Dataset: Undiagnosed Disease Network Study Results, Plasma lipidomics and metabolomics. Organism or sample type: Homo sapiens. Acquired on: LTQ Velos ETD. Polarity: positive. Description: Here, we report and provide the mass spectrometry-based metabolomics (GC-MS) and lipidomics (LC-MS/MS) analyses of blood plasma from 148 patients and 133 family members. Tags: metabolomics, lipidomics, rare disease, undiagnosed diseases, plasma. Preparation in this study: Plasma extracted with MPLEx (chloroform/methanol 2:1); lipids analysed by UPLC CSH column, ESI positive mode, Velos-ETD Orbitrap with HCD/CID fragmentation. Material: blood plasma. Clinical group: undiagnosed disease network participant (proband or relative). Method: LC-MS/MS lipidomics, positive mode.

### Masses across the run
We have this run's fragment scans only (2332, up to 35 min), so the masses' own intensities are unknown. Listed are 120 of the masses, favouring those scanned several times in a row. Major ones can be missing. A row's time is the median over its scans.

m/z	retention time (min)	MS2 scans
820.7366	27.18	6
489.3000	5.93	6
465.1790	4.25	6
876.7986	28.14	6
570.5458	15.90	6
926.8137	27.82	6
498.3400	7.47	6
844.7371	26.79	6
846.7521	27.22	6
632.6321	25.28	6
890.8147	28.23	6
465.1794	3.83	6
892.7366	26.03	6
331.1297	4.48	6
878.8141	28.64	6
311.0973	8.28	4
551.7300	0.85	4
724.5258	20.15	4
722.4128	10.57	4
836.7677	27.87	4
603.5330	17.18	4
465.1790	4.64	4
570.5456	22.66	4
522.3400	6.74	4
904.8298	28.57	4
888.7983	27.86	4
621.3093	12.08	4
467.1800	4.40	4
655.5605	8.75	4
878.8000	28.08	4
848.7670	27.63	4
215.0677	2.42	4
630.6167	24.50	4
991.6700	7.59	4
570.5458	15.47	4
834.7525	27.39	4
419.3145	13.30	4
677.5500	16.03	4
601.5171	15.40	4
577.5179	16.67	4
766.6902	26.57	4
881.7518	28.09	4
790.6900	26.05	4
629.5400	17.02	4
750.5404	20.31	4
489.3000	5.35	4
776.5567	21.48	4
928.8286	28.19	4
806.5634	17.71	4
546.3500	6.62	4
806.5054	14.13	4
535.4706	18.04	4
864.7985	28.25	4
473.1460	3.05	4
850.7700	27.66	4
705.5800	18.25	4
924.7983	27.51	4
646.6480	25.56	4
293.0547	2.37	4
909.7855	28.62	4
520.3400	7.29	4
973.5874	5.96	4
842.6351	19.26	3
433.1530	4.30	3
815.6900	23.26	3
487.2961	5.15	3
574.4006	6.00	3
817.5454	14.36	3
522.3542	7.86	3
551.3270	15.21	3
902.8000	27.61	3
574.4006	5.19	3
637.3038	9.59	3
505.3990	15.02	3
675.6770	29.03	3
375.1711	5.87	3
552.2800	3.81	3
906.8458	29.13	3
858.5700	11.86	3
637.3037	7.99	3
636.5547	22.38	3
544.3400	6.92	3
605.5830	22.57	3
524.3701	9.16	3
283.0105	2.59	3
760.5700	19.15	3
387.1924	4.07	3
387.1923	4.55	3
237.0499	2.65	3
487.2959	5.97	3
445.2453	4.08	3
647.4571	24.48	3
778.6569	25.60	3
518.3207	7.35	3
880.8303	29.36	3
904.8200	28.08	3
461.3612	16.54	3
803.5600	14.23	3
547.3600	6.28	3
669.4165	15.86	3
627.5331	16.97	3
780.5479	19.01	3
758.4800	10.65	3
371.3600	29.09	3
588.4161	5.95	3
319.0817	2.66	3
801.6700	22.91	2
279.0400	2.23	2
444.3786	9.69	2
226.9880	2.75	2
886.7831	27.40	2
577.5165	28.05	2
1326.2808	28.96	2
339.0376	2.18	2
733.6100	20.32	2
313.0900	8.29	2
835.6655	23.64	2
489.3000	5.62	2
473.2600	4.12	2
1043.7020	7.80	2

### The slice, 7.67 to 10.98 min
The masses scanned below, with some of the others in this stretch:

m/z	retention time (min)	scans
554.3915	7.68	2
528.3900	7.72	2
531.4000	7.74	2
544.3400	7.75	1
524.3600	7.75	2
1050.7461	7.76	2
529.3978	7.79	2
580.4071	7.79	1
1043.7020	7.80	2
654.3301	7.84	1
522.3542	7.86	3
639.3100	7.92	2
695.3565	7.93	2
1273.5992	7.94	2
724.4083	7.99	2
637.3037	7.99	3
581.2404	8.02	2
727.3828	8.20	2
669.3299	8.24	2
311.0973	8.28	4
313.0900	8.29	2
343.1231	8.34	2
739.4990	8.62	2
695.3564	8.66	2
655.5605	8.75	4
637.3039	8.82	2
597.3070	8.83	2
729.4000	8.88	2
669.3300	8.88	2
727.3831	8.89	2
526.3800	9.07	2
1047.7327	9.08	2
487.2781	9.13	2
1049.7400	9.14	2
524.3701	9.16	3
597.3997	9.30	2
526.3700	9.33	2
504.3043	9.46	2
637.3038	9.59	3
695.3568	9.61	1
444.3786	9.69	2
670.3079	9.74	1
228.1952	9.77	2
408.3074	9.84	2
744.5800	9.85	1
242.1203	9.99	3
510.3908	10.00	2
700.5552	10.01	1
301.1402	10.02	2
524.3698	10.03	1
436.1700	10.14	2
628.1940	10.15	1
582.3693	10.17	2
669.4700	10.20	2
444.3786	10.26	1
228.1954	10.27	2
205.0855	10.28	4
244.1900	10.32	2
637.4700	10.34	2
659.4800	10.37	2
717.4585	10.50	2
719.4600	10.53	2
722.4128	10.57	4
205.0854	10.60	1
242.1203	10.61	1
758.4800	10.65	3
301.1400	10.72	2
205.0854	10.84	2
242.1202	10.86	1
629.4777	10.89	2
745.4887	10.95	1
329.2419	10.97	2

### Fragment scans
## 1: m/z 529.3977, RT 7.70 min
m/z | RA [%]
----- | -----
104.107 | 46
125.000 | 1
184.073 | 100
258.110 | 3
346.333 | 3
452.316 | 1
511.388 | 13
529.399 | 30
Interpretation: Precursor loses H2O to 511.388. Formula candidates: C32H53N2O4+ 0.76; C25H58N2O7P+ 0.22. Top candidate: [M+H]+ of C32H52N2O4. Under C32H53N2O4+: assigned ions: 511.388 C32H51N2O3+, 104.107 C5H14NO+. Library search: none.

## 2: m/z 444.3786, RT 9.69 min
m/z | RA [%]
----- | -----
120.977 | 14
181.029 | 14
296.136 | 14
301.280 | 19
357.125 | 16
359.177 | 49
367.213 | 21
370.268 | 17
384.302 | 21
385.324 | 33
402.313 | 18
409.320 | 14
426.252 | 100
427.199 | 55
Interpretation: Tentative composition C24H50N3O4+. A better scan would help confirm this. Much of the strong signal is not assigned to this ion.

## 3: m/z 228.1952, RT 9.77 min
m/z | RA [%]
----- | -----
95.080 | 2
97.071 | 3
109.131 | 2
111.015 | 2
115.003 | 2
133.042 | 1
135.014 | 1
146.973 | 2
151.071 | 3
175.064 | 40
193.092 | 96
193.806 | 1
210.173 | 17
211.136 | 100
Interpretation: Tentative composition C13H26NO2+. Much of the strong signal is not assigned to this ion.

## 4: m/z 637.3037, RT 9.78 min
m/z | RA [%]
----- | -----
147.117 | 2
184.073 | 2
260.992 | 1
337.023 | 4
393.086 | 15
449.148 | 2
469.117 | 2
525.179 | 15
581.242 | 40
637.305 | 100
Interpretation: Precursor loses C4H8 to 581.242. Formula candidates: C29H49O15+ 0.85. Top candidate: [M+H]+ of C29H48O15. Under C29H49O15+: assigned ions: 581.242 C25H41O15+, 525.179 C21H33O15+, 469.117 C17H25O15+, 449.148 C15H29O15+, 393.086 C11H21O15+, 147.117 C11H15+. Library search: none.

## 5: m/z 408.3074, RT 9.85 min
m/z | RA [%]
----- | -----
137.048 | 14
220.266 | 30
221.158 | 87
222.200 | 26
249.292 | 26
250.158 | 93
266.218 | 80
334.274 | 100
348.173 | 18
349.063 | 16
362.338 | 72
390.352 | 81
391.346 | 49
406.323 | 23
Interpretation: Tentative composition C22H43NNaO4+. This ion alone may not settle the call. Much of the strong signal is not assigned to this ion.

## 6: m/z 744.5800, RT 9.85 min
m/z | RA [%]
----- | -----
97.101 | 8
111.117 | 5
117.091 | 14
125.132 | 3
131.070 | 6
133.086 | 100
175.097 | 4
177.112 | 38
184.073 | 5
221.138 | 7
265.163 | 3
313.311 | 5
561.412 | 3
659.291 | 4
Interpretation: [M+NH4]+ of C38H78O12; a weak lead is CCCCCCCCCCCCCCCCOCCOCCOCCOCCOCCOCCOCCOCCOCCOCCOCCO or something close to it. Confidence 0.62. Class: Organooxygen compounds.
Peak assignments:
97.101 = C7H13+
111.117 = C8H15+
117.091 = C6H13O2+
131.070 = C6H11O3+
133.086 = C6H13O3+
175.097 = C8H15O4+
177.112 = C8H17O4+
221.138 = C10H21O5+
313.311 = C20H41O2+

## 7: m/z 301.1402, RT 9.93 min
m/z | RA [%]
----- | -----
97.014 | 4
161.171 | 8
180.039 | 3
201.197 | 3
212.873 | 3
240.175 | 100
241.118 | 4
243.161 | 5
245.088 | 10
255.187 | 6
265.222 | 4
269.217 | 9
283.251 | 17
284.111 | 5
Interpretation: Tentative composition C16H22NaO4+. A better scan would help confirm this.

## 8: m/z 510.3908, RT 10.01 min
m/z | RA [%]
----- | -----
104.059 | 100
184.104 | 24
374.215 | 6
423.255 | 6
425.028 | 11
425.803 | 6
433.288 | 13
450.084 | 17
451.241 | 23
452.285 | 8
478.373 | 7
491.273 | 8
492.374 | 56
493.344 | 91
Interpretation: Composition C26H57NO6P+; not identified further. A better scan would help confirm this.

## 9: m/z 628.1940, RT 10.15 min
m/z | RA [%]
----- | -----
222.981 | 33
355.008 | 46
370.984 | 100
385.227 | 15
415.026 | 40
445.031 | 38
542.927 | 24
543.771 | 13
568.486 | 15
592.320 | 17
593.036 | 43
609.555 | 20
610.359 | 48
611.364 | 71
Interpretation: Reads as siloxane background ion. A better scan would help confirm this. Confidence 0.93.

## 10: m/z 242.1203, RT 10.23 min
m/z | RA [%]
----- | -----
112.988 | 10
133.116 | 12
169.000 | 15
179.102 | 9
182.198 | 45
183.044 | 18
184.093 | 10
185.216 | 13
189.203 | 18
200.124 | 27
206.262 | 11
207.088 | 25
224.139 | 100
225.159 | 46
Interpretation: Tentative composition C12H20NO2S+. A better scan would help confirm this. Much of the strong signal is not assigned to this ion.

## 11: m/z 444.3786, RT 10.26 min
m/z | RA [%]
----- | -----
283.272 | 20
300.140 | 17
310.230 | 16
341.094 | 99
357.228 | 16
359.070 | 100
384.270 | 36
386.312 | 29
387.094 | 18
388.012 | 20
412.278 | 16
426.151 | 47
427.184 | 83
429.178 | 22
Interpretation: Reads as siloxane background ion. A better scan would help confirm this. Confidence 0.93.

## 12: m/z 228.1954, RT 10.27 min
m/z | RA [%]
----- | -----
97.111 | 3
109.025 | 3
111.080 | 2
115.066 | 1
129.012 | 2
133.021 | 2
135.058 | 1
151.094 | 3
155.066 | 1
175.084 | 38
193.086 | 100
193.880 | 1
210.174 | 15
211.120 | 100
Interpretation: Tentative composition C13H26NO2+. A better scan would help confirm this. Much of the strong signal is not assigned to this ion.

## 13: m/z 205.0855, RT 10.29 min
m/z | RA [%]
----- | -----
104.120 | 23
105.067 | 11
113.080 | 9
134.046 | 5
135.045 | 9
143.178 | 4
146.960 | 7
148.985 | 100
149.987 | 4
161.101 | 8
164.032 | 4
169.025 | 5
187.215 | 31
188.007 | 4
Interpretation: Tentative composition C12H13O3+. A better scan would help confirm this. Much of the strong signal is not assigned to this ion.

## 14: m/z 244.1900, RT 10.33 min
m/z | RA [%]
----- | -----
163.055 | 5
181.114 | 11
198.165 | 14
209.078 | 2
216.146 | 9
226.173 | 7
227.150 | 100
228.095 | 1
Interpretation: Composition C13H26NO3+; not identified further. A better scan would help confirm this.

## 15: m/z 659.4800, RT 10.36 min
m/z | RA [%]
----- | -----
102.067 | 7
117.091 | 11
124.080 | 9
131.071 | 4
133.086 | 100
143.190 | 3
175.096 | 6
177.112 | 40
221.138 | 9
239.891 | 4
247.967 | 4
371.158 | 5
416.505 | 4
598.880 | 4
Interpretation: Low-mass fragments fit 133.086 C6H13O3+, 117.091 C6H13O2+. Commonly read as 133.086 (polyethylene glycol unit), though other structures fit. No formula scored well. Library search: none.

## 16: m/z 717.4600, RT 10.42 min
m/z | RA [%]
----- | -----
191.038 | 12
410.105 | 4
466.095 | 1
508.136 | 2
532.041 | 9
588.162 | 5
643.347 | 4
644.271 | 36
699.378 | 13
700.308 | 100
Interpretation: Tentative composition C42H61N4O6+. A better scan would help confirm this. Much of the strong signal is not assigned to this ion.

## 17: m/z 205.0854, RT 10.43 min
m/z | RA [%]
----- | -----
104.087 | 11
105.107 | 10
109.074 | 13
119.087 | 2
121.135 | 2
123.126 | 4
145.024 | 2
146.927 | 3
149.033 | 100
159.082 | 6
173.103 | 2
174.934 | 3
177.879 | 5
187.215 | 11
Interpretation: Tentative composition C12H13O3+. A better scan would help confirm this. Much of the strong signal is not assigned to this ion.

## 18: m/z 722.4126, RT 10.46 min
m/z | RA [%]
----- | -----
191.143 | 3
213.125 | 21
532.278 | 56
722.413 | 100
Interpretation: [M+Na]+ of C42H57N3O6; best candidate, uncertain: Antioxidant TH-1790, Cc1cc(C(C)(C)C)c(O)c(C)c1Cn1c(=O)n(Cc2c(C)cc(C(C)(C)C)c(O)c2C)c(=O)n(Cc2c(C)cc(C(C)(C)C)c(O)c2C)c1=O. Confidence 0.57. Class: Benzene and substituted derivatives.
Peak assignments:
191.143 = C13H19O+
213.125 = C13H18NaO+
722.413 = C42H57N3NaO6+ precursor
Structure candidates for C42H57N3O6 [M+Na]+, most likely first:
Antioxidant TH-1790, Cc1cc(C(C)(C)C)c(O)c(C)c1Cn1c(=O)n(Cc2c(C)cc(C(C)(C)C)c(O)c2C)c(=O)n(Cc2c(C)cc(C(C)(C)C)c(O)c2C)c1=O: 57%
CCc1cc(Cn2c(=O)n(Cc3cc(CC)c(O)c(C(C)(C)C)c3)c(=O)n(Cc3cc(CC)c(O)c(C(C)(C)C)c3)c2=O)cc(C(C)(C)C)c1O: 4%
CC(C)c1cc(Cn2c(=O)n(Cc3cc(C(C)C)c(O)c(C(C)C)c3)c(=O)n(Cc3cc(C(C)C)c(O)c(C(C)C)c3)c2=O)cc(C(C)C)c1O: 4%
other: 35%

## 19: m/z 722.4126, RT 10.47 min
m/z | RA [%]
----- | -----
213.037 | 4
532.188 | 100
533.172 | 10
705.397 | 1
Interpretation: Tentative composition C42H57N3NaO6+. A better scan would help confirm this. Much of the strong signal is not assigned to this ion.

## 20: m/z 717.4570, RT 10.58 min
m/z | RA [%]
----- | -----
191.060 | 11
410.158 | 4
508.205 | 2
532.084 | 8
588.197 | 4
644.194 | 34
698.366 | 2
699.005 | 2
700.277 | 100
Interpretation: Comes out with scan 18, and the two masses fit one molecule, C42H57N3O6, as [M+Na]+ there and [M+NH4]+ here. So this ion is probably C42H61N4O6+.

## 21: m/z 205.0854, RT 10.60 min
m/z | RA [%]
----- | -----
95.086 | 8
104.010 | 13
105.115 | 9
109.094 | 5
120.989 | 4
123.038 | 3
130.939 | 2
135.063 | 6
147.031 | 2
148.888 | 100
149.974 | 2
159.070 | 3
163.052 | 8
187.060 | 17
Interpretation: Tentative composition C12H13O3+. A better scan would help confirm this. Much of the strong signal is not assigned to this ion.

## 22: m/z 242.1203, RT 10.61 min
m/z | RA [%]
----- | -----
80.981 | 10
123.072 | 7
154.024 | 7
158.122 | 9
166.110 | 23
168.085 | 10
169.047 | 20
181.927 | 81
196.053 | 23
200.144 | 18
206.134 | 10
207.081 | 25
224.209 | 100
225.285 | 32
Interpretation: Tentative composition C12H20NO2S+. A better scan would help confirm this. Much of the strong signal is not assigned to this ion.

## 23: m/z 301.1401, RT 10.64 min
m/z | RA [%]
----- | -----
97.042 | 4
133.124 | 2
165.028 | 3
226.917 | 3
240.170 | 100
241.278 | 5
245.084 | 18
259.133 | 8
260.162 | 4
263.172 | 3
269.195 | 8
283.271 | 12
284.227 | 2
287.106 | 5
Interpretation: Tentative composition C16H22NaO4+. A better scan would help confirm this.

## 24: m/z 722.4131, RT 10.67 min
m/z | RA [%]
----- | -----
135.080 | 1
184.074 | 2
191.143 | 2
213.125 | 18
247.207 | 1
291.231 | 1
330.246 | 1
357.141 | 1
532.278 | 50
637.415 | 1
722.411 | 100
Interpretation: [M+Na]+ of C42H57N3O6; best candidate, uncertain: Antioxidant TH-1790, Cc1cc(C(C)(C)C)c(O)c(C)c1Cn1c(=O)n(Cc2c(C)cc(C(C)(C)C)c(O)c2C)c(=O)n(Cc2c(C)cc(C(C)(C)C)c(O)c2C)c1=O. Confidence 0.57. Class: Benzene and substituted derivatives.
Peak assignments:
191.143 = C13H19O+
213.125 = C13H18NaO+
722.411 = C42H57N3NaO6+ precursor
Structure candidates for C42H57N3O6 [M+Na]+, most likely first:
Antioxidant TH-1790, Cc1cc(C(C)(C)C)c(O)c(C)c1Cn1c(=O)n(Cc2c(C)cc(C(C)(C)C)c(O)c2C)c(=O)n(Cc2c(C)cc(C(C)(C)C)c(O)c2C)c1=O: 57%
CCc1cc(Cn2c(=O)n(Cc3cc(CC)c(O)c(C(C)(C)C)c3)c(=O)n(Cc3cc(CC)c(O)c(C(C)(C)C)c3)c2=O)cc(C(C)(C)C)c1O: 4%
CC(C)c1cc(Cn2c(=O)n(Cc3cc(C(C)C)c(O)c(C(C)C)c3)c(=O)n(Cc3cc(C(C)C)c(O)c(C(C)C)c3)c2=O)cc(C(C)C)c1O: 4%
other: 35%

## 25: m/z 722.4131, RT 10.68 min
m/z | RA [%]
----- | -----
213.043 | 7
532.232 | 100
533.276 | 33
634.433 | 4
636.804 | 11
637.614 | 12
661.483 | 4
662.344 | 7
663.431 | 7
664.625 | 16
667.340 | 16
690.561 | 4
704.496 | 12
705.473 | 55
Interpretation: [M+Na]+ of C42H57N3O6; best candidate, uncertain: Antioxidant TH-1790, Cc1cc(C(C)(C)C)c(O)c(C)c1Cn1c(=O)n(Cc2c(C)cc(C(C)(C)C)c(O)c2C)c(=O)n(Cc2c(C)cc(C(C)(C)C)c(O)c2C)c1=O. Confidence 0.53. Class: Benzene and substituted derivatives. A better scan would help confirm this.
Peak assignments:
533.276 = C33H38N2NaO3+
662.344 = C40H49NNaO6+ (loss of C2H8N2)
Structure candidates for C42H57N3O6 [M+Na]+, most likely first:
Antioxidant TH-1790, Cc1cc(C(C)(C)C)c(O)c(C)c1Cn1c(=O)n(Cc2c(C)cc(C(C)(C)C)c(O)c2C)c(=O)n(Cc2c(C)cc(C(C)(C)C)c(O)c2C)c1=O: 53%
CCc1cc(Cn2c(=O)n(Cc3cc(CC)c(O)c(C(C)(C)C)c3)c(=O)n(Cc3cc(CC)c(O)c(C(C)(C)C)c3)c2=O)cc(C(C)(C)C)c1O: 3%
CC(C)c1cc(Cn2c(=O)n(Cc3cc(C(C)C)c(O)c(C(C)C)c3)c(=O)n(Cc3cc(C(C)C)c(O)c(C(C)C)c3)c2=O)cc(C(C)C)c1O: 3%
other: 41%

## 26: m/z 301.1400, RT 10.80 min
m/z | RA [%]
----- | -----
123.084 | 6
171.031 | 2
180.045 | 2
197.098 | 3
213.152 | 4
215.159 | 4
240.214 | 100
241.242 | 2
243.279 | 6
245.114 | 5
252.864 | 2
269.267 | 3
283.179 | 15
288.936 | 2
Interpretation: Tentative composition C16H22NaO4+. A better scan would help confirm this.

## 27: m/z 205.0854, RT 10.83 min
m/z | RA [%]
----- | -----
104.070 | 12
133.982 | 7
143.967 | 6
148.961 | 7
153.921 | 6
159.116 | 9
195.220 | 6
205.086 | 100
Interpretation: Tentative composition C12H13O3+.

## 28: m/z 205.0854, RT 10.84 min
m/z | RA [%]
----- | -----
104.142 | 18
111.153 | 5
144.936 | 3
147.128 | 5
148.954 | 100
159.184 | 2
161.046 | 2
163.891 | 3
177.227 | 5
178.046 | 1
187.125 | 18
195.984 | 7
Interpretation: Tentative composition C12H13O3+. A better scan would help confirm this. Much of the strong signal is not assigned to this ion.

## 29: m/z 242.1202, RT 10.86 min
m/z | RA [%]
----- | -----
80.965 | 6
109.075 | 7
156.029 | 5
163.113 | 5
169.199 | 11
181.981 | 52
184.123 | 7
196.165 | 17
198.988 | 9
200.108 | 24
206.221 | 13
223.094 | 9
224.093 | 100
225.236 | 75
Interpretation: Tentative composition C12H20NO2S+. A better scan would help confirm this. Much of the strong signal is not assigned to this ion.

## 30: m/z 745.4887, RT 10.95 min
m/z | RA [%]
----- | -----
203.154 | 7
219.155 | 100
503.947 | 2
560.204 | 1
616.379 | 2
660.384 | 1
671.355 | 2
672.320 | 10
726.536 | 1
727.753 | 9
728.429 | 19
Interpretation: Tentative composition C44H65N4O6+. This ion alone may not settle the call. Much of the strong signal is not assigned to this ion.

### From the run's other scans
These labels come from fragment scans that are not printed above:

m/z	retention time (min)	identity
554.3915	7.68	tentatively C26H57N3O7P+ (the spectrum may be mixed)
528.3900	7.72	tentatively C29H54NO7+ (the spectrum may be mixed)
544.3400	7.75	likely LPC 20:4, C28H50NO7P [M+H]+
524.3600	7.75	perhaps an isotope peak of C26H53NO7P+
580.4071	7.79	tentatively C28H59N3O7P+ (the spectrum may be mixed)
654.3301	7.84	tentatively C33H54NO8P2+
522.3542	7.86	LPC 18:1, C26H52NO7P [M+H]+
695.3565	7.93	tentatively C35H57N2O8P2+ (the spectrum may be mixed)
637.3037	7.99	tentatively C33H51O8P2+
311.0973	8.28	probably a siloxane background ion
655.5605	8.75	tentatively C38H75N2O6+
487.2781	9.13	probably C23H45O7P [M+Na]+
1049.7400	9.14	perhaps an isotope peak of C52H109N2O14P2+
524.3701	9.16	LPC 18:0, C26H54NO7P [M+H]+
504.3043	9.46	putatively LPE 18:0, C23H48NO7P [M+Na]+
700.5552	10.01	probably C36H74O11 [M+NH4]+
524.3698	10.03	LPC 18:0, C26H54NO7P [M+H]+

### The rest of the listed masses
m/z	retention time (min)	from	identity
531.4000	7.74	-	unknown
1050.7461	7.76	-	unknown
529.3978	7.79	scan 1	unknown
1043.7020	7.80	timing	probably [2M+H]+ of the molecule that gives 522.3542 (LPC 18:1)
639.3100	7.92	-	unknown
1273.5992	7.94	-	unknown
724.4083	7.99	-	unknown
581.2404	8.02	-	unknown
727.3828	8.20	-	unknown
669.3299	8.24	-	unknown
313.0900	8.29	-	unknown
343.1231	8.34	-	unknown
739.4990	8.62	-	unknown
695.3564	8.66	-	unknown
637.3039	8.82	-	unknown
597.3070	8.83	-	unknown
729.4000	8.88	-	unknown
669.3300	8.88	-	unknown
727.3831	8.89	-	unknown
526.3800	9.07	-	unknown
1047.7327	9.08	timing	probably [2M+H]+ of the molecule that gives 524.3701 (LPC 18:0)
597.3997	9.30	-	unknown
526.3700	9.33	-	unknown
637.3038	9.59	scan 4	unknown
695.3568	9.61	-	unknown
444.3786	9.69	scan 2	tentatively C24H50N3O4+ (the spectrum may be mixed)
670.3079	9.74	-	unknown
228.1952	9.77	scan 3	tentatively C13H26NO2+ (the spectrum may be mixed)
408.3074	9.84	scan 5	tentatively C22H43NNaO4+ (the spectrum may be mixed)
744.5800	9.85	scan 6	tentatively CCCCCCCCCCCCCCCCOCCOCCOCCOCCOCCOCCOCCOCCOCCOCCOCCO or an isomer, C38H78O12 [M+NH4]+, usually a lab contaminant
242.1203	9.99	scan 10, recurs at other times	tentatively C12H20NO2S+ (the spectrum may be mixed) (perhaps background, or a peak's tail)
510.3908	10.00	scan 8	probably C26H57NO6P+
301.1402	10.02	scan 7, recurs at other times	tentatively C16H22NaO4+ (perhaps background, or a peak's tail)
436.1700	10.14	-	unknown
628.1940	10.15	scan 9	probably a siloxane background ion
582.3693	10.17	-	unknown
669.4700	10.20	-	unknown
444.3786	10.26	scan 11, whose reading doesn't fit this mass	unknown
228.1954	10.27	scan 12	tentatively C13H26NO2+ (the spectrum may be mixed)
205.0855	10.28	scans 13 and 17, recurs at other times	tentatively C12H13O3+ (the spectrum may be mixed) (perhaps background, or a peak's tail)
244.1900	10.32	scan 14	probably C13H26NO3+
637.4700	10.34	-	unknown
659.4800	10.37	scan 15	unknown
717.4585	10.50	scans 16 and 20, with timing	probably [M+NH4]+ of the molecule that gives 722.4128 (tentatively Antioxidant TH-1790), usually a lab contaminant
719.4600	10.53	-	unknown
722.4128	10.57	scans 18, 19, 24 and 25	tentatively Antioxidant TH-1790, C42H57N3O6 [M+Na]+, usually a lab contaminant
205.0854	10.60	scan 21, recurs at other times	tentatively C12H13O3+ (the spectrum may be mixed) (perhaps background, or a peak's tail)
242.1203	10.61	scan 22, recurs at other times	tentatively C12H20NO2S+ (the spectrum may be mixed) (perhaps background, or a peak's tail)
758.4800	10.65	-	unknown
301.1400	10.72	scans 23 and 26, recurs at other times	tentatively C16H22NaO4+ (perhaps background, or a peak's tail)
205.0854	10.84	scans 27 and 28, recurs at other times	tentatively C12H13O3+ (perhaps background, or a peak's tail)
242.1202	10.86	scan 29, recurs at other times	tentatively C12H20NO2S+ (the spectrum may be mixed) (perhaps background, or a peak's tail)
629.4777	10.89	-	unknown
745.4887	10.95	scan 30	tentatively C44H65N4O6+ (the spectrum may be mixed)
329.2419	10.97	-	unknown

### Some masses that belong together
- At 7.86 min, 2 masses probably come from one molecule, LPC 18:1 (C26H52NO7P): 522.3542 [M+H]+ and 1043.7020 [2M+H]+.
- At 9.16 min, 2 masses probably come from one molecule, LPC 18:0 (C26H54NO7P): 524.3701 [M+H]+ and 1047.7327 [2M+H]+.
- At 10.57 min, 2 masses probably come from one molecule, tentatively Antioxidant TH-1790 (C42H57N3O6), usually a lab contaminant: 722.4128 [M+Na]+ and 717.4585 [M+NH4]+.